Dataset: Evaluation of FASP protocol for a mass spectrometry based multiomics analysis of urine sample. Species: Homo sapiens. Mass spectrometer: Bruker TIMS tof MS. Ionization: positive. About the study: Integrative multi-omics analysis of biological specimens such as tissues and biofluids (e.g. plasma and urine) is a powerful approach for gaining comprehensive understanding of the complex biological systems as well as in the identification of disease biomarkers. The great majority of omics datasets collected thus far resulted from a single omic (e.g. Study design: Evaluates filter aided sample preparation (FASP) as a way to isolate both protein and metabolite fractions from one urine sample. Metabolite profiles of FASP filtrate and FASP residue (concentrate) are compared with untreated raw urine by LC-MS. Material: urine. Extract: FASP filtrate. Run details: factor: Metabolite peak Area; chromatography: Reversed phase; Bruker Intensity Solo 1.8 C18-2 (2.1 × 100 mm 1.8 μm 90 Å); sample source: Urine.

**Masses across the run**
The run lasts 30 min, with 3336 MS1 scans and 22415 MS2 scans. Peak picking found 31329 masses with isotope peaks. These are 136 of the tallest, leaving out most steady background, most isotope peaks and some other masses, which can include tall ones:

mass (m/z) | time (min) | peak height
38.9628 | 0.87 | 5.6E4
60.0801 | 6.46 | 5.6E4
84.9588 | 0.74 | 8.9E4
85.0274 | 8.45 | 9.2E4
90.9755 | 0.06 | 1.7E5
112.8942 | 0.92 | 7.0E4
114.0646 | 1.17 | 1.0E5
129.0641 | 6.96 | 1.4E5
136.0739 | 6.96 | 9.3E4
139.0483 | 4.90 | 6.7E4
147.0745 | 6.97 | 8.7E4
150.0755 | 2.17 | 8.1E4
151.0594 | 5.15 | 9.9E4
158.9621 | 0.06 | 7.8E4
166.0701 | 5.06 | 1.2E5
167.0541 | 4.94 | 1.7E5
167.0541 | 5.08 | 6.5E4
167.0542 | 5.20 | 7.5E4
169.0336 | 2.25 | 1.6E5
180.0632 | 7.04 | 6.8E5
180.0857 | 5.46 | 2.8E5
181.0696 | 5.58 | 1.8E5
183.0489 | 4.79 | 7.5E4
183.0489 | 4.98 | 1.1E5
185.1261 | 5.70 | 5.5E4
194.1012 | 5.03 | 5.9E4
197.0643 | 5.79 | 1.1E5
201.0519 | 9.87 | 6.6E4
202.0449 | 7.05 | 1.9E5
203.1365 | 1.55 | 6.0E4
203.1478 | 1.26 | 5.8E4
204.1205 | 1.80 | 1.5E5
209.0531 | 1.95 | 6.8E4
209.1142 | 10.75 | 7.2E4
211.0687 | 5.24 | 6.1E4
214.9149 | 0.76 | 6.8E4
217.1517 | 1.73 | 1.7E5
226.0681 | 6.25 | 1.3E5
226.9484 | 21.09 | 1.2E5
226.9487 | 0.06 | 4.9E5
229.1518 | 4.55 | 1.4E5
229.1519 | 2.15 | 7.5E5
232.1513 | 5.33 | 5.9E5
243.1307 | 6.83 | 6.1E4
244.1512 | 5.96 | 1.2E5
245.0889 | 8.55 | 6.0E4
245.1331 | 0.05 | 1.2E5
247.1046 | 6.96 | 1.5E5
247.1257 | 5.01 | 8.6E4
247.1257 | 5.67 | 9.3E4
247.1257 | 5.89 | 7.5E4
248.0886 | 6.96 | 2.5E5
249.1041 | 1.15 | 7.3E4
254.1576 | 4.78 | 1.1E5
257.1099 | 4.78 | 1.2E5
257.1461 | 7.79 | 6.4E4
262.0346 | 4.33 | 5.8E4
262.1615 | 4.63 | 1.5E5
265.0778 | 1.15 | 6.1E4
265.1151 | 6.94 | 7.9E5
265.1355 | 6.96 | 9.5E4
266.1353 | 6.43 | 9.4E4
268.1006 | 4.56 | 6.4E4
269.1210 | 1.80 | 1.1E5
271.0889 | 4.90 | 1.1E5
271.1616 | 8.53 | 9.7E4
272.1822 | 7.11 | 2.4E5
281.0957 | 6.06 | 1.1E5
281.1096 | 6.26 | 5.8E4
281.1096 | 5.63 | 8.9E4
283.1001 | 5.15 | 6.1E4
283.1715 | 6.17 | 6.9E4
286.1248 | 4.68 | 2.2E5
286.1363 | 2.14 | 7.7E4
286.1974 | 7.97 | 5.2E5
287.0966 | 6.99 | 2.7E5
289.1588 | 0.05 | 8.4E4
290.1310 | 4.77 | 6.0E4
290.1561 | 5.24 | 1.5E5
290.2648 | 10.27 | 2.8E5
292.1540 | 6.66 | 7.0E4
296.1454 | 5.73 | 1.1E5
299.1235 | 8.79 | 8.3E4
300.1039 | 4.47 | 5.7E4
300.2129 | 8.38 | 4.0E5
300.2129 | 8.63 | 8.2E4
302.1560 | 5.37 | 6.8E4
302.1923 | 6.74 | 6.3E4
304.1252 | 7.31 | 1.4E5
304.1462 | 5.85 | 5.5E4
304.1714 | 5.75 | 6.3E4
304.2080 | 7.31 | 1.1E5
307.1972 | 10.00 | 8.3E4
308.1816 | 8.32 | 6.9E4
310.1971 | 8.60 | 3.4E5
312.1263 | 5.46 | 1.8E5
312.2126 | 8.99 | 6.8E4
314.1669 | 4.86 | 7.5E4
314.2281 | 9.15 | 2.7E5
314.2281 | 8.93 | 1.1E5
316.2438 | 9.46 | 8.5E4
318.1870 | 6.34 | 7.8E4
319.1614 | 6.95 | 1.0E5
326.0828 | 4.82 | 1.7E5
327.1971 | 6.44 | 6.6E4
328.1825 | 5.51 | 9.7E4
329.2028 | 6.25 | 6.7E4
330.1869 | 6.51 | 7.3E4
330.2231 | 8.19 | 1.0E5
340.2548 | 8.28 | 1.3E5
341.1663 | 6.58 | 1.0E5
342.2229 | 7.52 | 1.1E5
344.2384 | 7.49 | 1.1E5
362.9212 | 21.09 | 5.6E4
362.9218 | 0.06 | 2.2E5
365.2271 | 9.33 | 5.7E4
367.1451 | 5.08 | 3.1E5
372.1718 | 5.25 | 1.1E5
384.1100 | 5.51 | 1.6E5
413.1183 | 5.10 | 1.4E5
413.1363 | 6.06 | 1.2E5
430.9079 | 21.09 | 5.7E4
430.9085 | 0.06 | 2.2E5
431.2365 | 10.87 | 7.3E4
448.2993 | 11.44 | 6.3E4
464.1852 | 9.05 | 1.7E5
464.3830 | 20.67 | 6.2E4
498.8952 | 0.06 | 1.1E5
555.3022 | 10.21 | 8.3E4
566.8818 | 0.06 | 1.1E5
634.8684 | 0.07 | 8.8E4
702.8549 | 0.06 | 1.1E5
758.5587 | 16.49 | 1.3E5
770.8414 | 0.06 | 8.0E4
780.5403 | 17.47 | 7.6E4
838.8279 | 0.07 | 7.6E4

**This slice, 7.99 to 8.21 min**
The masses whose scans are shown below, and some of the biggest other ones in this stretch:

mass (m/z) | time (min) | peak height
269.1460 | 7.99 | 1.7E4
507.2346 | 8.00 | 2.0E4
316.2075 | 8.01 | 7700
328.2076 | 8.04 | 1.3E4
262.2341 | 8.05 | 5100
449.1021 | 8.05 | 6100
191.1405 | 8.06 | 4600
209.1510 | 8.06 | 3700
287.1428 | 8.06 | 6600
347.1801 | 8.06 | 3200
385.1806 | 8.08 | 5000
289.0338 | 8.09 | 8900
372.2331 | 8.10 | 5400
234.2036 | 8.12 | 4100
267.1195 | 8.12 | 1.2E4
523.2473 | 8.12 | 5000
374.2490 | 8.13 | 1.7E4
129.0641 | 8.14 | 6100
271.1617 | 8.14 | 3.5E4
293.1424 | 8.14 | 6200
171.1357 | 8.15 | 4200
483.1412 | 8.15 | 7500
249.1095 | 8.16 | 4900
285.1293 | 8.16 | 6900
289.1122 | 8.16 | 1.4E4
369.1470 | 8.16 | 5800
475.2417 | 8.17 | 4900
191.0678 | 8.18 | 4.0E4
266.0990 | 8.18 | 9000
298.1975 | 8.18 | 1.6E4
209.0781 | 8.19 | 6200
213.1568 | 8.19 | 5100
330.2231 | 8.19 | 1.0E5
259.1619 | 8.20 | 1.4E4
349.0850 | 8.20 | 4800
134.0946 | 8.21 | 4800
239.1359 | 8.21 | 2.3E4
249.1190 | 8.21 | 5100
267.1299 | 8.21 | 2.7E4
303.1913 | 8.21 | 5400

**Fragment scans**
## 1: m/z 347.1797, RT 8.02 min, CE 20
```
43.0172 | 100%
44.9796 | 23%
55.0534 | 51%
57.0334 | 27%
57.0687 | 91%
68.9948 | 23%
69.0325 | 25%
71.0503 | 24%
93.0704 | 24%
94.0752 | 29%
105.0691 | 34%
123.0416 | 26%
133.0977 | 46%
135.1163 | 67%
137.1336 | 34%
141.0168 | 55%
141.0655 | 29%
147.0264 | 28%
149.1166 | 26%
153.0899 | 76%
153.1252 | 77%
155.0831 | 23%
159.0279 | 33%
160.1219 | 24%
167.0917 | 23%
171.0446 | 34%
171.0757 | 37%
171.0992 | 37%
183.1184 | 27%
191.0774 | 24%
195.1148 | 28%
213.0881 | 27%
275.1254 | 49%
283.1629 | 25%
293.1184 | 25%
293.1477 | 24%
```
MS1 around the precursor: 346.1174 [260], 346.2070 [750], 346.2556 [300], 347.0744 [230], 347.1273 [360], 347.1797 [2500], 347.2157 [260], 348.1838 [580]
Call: Tentative composition C20H27O5+. A better scan would help confirm this.
Peak assignments:
275.1254 C16H19O4+ (C4H8O lost)
213.0881 C14H13O2+
195.1148 C15H15+
171.0992 C9H15O3+
171.0446 C11H7O2+
167.0917 C6H15O5+
159.0279 C6H7O5+
155.0831 C12H11+
153.1252 C10H17O+
153.0899 C9H13O2+
149.1166 C7H17O3+
147.0264 C5H7O5+
141.0168 C6H5O4+
137.1336 C10H17+
135.1163 C10H15+
123.0416 C7H7O2+
105.0691 C8H9+
93.0704 C7H9+
71.0503 C4H7O+
69.0325 C4H5O+
68.9948 C3HO2+
57.0687 C4H9+
57.0334 C3H5O+
55.0534 C4H7+
43.0172 C2H3O+

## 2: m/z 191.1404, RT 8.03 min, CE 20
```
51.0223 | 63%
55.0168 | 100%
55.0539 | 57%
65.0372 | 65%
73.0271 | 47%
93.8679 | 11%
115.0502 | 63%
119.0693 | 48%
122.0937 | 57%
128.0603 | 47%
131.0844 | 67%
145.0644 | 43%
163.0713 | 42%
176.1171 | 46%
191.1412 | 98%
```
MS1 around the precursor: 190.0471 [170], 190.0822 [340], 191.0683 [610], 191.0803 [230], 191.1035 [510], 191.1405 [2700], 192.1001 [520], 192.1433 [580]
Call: Tentative composition C13H19O+. May be an in-source fragment.
Peak assignments:
191.1412 C13H19O+ (precursor)
131.0844 C10H11+ (C3H8O lost)
65.0372 C5H5+
55.0539 C4H7+
55.0168 C3H3O+
51.0223 C4H3+

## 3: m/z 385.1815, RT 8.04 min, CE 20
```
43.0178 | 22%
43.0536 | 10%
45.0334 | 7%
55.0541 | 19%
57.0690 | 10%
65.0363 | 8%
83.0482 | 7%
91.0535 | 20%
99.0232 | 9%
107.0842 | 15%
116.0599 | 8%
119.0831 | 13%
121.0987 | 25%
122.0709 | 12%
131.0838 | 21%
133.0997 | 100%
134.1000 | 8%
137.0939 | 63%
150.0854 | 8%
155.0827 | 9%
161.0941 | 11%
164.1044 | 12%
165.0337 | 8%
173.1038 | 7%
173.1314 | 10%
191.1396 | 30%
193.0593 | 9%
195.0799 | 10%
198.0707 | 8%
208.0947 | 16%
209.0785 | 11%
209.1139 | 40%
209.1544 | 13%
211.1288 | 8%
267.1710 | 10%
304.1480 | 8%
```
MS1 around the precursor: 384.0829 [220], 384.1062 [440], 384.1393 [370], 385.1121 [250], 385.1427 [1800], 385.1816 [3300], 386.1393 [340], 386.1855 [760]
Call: Tentative composition C19H29O8+. A better scan would help confirm this.
Peak assignments:
209.1544 C13H21O2+
209.1139 C12H17O3+
209.0785 C11H13O4+
195.0799 C14H11O+
173.1314 C13H17+
161.0941 C11H13O+
137.0939 C9H13O+
133.0997 C10H13+
131.0838 C10H11+
121.0987 C9H13+
119.0831 C9H11+
107.0842 C8H11+
91.0535 C7H7+
83.0482 C5H7O+
57.0690 C4H9+
55.0541 C4H7+
45.0334 C2H5O+
43.0536 C3H7+
43.0178 C2H3O+

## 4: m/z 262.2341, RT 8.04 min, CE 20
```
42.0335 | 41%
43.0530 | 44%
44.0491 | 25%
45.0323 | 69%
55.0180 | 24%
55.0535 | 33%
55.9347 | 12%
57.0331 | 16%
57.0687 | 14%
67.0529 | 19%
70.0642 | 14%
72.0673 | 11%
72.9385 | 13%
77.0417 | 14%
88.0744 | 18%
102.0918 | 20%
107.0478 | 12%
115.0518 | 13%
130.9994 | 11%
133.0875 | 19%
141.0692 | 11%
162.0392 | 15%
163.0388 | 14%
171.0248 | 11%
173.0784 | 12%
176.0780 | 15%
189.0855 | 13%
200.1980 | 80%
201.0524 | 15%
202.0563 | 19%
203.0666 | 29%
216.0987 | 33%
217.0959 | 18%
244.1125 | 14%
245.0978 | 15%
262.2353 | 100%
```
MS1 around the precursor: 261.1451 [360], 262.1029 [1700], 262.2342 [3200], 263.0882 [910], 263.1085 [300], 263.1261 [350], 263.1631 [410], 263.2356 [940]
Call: Tentative composition C14H32NO3+. A better scan would help confirm this.
Peak assignments:
262.2353 C14H32NO3+ (precursor)
200.1980 C12H26NO+ (C2H6O2 lost)
102.0918 C5H12NO+
88.0744 C4H10NO+
70.0642 C4H8N+
67.0529 C5H7+
57.0687 C4H9+
57.0331 C3H5O+
55.0535 C4H7+
55.0180 C3H3O+
45.0323 C2H5O+
44.0491 C2H6N+
43.0530 C3H7+
42.0335 C2H4N+
Candidates, with the chance of each:
hydroxytetradecanoate, CCCCCCCCCCCC(O)CC(=O)O as [M+NH4]+ (0.06)
2-hydroxymyristate, CCCCCCCCCCCCC(O)C(=O)O as [M+NH4]+ (0.05)
N,N-bis(2-hydroxyethyl)decan-1-amine oxide, CCCCCCCCCC[N+]([O-])(CCO)CCO as [M+H]+ (0.03)
not listed (0.86)

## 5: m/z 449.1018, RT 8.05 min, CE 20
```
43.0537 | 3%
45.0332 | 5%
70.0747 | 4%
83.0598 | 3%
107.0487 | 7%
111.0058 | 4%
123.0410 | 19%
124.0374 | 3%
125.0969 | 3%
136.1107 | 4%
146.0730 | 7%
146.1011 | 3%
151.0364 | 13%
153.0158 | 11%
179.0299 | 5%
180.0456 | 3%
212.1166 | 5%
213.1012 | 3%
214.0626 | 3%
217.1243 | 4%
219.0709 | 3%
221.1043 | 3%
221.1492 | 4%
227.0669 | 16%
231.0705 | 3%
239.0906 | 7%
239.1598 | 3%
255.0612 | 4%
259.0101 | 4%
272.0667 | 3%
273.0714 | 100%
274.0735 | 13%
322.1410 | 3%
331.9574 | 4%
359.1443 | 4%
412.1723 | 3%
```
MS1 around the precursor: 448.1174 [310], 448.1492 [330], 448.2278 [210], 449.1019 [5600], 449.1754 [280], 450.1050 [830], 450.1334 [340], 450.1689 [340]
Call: Ion formula C21H21O11+; adduct and structure open.
Peak assignments:
273.0714 C15H13O5+
259.0101 C9H7O9+
239.0906 C12H15O5+
227.0669 C14H11O3+
153.0158 C7H5O4+
151.0364 C8H7O3+
111.0058 C5H3O3+
107.0487 C7H7O+
45.0332 C2H5O+

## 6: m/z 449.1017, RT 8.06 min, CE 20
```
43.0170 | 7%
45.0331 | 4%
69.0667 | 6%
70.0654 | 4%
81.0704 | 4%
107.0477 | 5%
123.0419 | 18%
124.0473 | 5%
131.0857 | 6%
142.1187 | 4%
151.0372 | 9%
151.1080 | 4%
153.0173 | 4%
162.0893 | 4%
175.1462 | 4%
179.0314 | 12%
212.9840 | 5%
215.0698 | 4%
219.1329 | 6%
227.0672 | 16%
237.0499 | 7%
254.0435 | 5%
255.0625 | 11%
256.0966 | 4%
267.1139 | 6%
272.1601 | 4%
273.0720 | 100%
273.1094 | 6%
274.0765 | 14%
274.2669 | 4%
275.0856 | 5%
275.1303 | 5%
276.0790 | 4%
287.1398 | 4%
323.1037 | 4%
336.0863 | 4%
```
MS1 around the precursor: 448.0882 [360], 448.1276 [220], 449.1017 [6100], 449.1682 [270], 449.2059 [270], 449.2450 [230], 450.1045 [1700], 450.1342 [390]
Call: Ion formula C21H21O11+; adduct and structure open. A better scan would help confirm this.
Peak assignments:
273.1094 C16H17O4+
273.0720 C15H13O5+
255.0625 C15H11O4+
227.0672 C14H11O3+
179.0314 C9H7O4+
153.0173 C7H5O4+
151.0372 C8H7O3+
131.0857 C10H11+
123.0419 C7H7O2+
107.0477 C7H7O+
81.0704 C6H9+
45.0331 C2H5O+
43.0170 C2H3O+

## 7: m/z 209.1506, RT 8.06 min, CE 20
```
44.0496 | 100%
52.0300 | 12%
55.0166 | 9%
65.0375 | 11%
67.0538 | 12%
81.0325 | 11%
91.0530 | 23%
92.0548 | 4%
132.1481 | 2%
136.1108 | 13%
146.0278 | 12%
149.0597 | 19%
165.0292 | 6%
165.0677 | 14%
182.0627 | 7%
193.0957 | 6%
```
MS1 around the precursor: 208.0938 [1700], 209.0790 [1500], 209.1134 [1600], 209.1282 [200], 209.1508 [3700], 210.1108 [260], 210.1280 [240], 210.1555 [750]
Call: Small ions: 55.0166 C3H3O+, 44.0496 C2H6N+.

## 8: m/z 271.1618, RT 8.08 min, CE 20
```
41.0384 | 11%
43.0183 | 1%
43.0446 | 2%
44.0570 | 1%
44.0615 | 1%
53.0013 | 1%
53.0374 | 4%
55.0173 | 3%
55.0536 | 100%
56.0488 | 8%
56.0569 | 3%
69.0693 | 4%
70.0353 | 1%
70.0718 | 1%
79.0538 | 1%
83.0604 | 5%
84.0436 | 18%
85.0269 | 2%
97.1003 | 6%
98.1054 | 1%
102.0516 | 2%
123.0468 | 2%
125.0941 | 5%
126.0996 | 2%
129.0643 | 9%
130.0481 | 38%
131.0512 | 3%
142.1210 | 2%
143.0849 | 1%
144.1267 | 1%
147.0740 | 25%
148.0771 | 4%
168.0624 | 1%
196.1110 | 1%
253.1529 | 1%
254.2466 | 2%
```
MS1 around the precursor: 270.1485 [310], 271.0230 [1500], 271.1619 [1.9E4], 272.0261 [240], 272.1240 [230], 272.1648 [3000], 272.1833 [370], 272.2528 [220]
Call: Ion formula C13H23N2O4+; adduct and structure open. Likely class: Carboxylic acids and derivatives.
Peak assignments:
147.0740 C5H11N2O3+
130.0481 C5H8NO3+
129.0643 C5H9N2O2+
125.0941 C8H13O+
97.1003 C7H13+
84.0436 C4H6NO+
83.0604 C4H7N2+
56.0488 C3H6N+
55.0536 C4H7+
41.0384 C3H5+

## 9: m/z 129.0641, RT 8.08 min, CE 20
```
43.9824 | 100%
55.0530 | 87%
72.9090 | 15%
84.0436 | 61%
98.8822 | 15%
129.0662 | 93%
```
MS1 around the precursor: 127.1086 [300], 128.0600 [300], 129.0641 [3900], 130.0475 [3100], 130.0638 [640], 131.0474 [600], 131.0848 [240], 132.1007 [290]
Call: Ion formula C5H9N2O2+; adduct and structure open. A better scan would help confirm this.
Peak assignments:
129.0662 C5H9N2O2+ (precursor)
84.0436 C4H6NO+ (CH3NO lost)
55.0530 C4H7+ (CH2N2O2 lost)

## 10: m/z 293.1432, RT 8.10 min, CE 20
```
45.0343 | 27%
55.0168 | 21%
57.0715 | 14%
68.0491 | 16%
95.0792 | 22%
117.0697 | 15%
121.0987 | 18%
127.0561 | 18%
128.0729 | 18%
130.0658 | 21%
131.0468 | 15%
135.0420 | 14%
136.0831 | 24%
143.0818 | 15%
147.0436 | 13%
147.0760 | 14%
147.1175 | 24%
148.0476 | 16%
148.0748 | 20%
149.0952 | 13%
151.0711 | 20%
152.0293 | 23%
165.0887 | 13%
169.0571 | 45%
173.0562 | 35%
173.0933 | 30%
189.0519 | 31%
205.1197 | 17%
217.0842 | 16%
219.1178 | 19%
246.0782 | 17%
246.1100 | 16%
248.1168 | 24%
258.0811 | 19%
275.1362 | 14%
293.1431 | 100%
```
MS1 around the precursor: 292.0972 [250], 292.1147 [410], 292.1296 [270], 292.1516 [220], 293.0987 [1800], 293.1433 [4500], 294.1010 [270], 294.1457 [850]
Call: Ion formula C13H22N2NaO4+; adduct and structure open. Another ion of the same compound would help confirm this.
Peak assignments:
293.1431 C13H22N2NaO4+ (precursor)
275.1362 C13H20N2NaO3+ (H2O lost)
246.1100 C12H17NNaO3+ (CH5NO lost)
217.0842 C11H14NaO3+ (C2H8N2O lost)
189.0519 C9H10NaO3+
169.0571 C5H10N2NaO3+
152.0293 C5H7NNaO3+
149.0952 C10H13O+
148.0748 C9H10NO+
147.1175 C11H15+
147.0436 C9H7O2+
130.0658 C9H8N+
117.0697 C9H9+
68.0491 C4H6N+
57.0715 C4H9+
45.0343 C2H5O+

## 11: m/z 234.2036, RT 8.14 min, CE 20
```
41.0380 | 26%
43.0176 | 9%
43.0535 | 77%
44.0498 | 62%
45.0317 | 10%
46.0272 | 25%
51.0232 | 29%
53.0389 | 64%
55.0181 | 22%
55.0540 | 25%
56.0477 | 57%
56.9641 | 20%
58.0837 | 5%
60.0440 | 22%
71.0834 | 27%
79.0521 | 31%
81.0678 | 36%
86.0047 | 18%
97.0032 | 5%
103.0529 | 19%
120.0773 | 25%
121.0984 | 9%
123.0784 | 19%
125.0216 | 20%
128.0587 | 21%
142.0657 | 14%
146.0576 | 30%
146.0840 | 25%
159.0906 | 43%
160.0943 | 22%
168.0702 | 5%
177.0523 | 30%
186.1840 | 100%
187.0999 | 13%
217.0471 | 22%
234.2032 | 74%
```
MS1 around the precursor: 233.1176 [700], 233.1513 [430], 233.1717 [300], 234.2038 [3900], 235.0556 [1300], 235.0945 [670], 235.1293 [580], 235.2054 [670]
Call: Small ions: 71.0834 C5H11+, 60.0440 C2H6NO+, 45.0317 C2H5O+, 43.0535 C3H7+. Tentative formulas, best first: C12H28NO3+ 0.43.

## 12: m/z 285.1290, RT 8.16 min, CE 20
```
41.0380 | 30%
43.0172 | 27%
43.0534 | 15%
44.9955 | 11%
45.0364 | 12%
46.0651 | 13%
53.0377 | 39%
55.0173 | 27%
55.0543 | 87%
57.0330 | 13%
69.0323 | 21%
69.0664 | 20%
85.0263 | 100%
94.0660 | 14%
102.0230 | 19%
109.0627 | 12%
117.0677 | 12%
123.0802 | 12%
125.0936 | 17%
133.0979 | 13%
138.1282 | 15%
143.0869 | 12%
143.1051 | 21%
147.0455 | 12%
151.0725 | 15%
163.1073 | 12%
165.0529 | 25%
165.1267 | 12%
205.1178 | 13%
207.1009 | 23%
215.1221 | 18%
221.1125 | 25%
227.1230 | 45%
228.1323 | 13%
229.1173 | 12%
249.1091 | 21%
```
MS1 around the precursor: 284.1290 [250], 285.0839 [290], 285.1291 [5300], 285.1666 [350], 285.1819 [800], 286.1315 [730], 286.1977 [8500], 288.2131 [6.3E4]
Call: Tentative composition C14H21O6+. A better scan would help confirm this.
Peak assignments:
249.1091 C14H17O4+ (2 H2O lost)
207.1009 C12H15O3+ (C2H6O3 lost)
165.1267 C11H17O+
165.0529 C9H9O3+
143.1051 C8H15O2+
125.0936 C8H13O+
123.0802 C8H11O+
117.0677 C9H9+
109.0627 C7H9O+
85.0263 C4H5O2+
69.0323 C4H5O+
57.0330 C3H5O+
55.0543 C4H7+
55.0173 C3H3O+
53.0377 C4H5+
44.9955 CHO2+
43.0534 C3H7+
43.0172 C2H3O+
41.0380 C3H5+

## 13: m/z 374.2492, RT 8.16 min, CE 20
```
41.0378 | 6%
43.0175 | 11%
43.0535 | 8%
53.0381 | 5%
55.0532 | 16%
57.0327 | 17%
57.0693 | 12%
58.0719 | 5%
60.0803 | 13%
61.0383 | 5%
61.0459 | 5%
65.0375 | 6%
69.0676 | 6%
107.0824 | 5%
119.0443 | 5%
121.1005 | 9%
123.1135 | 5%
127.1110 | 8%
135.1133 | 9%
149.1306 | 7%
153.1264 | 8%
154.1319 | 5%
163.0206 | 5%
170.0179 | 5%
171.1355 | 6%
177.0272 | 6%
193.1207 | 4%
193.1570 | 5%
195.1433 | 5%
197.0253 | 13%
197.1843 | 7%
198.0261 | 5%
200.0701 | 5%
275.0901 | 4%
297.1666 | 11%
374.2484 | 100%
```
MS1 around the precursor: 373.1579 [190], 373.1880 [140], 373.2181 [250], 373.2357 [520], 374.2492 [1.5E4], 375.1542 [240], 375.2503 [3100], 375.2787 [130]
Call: Tentative composition C19H36NO6+. A better scan would help confirm this.
Peak assignments:
374.2484 C19H36NO6+ (precursor)
297.1666 C16H25O5+
193.1570 C13H21O+
193.1207 C12H17O2+
171.1355 C10H19O2+
153.1264 C10H17O+
149.1306 C11H17+
127.1110 C8H15O+
121.1005 C9H13+
69.0676 C5H9+
65.0375 C5H5+
60.0803 C3H10N+
57.0693 C4H9+
57.0327 C3H5O+
55.0532 C4H7+
53.0381 C4H5+
43.0535 C3H7+
43.0175 C2H3O+
41.0378 C3H5+

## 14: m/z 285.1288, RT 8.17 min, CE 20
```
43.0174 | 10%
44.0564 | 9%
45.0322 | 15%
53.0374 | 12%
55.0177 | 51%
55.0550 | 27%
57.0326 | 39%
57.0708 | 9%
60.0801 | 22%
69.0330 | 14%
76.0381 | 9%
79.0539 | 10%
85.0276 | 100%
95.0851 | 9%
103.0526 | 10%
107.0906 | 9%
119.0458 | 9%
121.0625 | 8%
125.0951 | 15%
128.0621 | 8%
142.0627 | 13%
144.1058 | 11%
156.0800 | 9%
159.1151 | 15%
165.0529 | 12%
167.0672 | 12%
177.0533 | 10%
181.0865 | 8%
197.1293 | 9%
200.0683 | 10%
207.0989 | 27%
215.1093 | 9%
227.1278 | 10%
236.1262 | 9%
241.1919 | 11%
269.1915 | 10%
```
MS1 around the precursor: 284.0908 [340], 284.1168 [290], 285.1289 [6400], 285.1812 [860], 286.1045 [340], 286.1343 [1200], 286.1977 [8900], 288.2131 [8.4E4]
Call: Tentative composition C14H21O6+. A better scan would help confirm this.
Peak assignments:
227.1278 C12H19O4+ (C2H2O2 lost)
207.0989 C12H15O3+ (C2H6O3 lost)
181.0865 C10H13O3+
165.0529 C9H9O3+
159.1151 C12H15+
125.0951 C8H13O+
121.0625 C8H9O+
103.0526 C8H7+
95.0851 C7H11+
85.0276 C4H5O2+
79.0539 C6H7+
69.0330 C4H5O+
57.0708 C4H9+
57.0326 C3H5O+
55.0550 C4H7+
55.0177 C3H3O+
53.0374 C4H5+
45.0322 C2H5O+
43.0174 C2H3O+

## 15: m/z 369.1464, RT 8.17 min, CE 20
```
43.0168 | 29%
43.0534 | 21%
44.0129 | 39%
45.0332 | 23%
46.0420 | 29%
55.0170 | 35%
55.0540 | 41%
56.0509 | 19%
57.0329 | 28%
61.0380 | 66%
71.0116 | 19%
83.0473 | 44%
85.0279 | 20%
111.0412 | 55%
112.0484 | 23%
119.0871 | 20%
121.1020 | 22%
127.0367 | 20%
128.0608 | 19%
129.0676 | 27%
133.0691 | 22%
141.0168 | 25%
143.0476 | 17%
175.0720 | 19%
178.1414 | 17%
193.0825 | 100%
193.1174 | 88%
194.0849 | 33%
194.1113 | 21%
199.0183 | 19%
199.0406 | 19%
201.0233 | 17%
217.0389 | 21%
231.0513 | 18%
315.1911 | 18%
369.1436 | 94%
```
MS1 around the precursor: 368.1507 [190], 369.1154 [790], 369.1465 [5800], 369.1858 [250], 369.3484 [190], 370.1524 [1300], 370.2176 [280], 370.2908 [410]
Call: Losses from the precursor: C6H8O6 to 193.1174. Small ions: 121.1020 C9H13+, 112.0484 C4H6N3O+, 71.0116 C3H3O2+, 57.0329 C3H5O+, 56.0509 C3H6N+, 55.0540 C4H7+, 55.0170 C3H3O+, 45.0332 C2H5O+, 43.0534 C3H7+, 43.0168 C2H3O+.

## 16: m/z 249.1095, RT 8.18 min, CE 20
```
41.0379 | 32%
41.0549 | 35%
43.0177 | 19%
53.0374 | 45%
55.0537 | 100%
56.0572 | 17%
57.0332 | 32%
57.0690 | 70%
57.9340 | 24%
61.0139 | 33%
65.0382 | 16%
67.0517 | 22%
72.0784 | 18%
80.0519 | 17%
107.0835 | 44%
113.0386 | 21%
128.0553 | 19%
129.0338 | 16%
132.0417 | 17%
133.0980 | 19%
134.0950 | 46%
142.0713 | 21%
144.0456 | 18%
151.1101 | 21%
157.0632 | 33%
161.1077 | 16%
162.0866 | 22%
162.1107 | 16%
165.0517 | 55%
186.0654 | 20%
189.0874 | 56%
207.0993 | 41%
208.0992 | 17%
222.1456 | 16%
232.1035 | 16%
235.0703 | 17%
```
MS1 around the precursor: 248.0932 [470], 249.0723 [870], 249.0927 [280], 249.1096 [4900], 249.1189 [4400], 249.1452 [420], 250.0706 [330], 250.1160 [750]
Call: Ion formula C14H17O4+; adduct and structure open. A better scan would help confirm this. The spectrum may be mixed.
Peak assignments:
207.0993 C12H15O3+ (C2H2O lost)
157.0632 C11H9O+ (C3H8O3 lost)
151.1101 C10H15O+ (C4H2O3 lost)
129.0338 C9H5O+
113.0386 C9H5+
107.0835 C8H11+
65.0382 C5H5+
57.0690 C4H9+
57.0332 C3H5O+
55.0537 C4H7+
53.0374 C4H5+
43.0177 C2H3O+
41.0379 C3H5+

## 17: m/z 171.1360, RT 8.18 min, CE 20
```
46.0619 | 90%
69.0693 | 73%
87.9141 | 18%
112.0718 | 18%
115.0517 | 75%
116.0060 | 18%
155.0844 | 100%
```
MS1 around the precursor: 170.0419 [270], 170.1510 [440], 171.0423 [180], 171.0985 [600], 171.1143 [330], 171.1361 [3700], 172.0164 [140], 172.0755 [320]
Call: Appears at about the same time as scan 13, which has this ion among its fragments, so it may be a piece formed before the scan. Without that clue: Ion formula C10H19O2+; adduct and structure open. A better scan would help confirm this. Much of the strong signal is not assigned to this ion.

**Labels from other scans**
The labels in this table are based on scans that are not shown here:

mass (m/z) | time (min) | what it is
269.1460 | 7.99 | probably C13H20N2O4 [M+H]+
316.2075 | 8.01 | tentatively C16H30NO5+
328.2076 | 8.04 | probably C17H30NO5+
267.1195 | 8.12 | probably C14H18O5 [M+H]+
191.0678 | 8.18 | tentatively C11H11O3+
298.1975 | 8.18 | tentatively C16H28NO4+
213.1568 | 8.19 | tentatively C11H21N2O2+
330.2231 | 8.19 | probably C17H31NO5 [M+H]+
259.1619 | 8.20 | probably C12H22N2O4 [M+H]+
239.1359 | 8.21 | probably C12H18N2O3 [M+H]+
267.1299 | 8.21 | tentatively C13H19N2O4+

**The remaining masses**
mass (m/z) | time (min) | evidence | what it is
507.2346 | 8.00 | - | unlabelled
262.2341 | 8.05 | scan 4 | tentatively C14H32NO3+
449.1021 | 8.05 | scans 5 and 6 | C21H21O11+
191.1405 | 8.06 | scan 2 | tentatively C13H19O+
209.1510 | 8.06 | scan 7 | unlabelled
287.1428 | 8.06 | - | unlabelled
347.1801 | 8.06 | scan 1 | tentatively C20H27O5+
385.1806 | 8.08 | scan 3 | tentatively C19H29O8+
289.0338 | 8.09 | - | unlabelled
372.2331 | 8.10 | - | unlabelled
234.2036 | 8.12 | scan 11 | unlabelled
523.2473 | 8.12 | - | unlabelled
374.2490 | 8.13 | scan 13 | tentatively C19H36NO6+
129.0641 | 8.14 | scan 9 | probably C5H9N2O2+
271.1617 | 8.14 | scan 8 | C13H23N2O4+
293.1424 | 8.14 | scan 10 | probably C13H22N2NaO4+
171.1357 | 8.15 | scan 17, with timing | C10H19O2+, probably an in-source fragment of the molecule that gives 374.2490 (tentatively C19H36NO6+)
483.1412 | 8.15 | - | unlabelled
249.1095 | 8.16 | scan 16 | probably C14H17O4+ (the spectrum may be mixed)
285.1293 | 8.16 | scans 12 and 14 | tentatively C14H21O6+
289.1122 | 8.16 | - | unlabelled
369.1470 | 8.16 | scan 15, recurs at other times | unlabelled (perhaps background, or a peak's tail)
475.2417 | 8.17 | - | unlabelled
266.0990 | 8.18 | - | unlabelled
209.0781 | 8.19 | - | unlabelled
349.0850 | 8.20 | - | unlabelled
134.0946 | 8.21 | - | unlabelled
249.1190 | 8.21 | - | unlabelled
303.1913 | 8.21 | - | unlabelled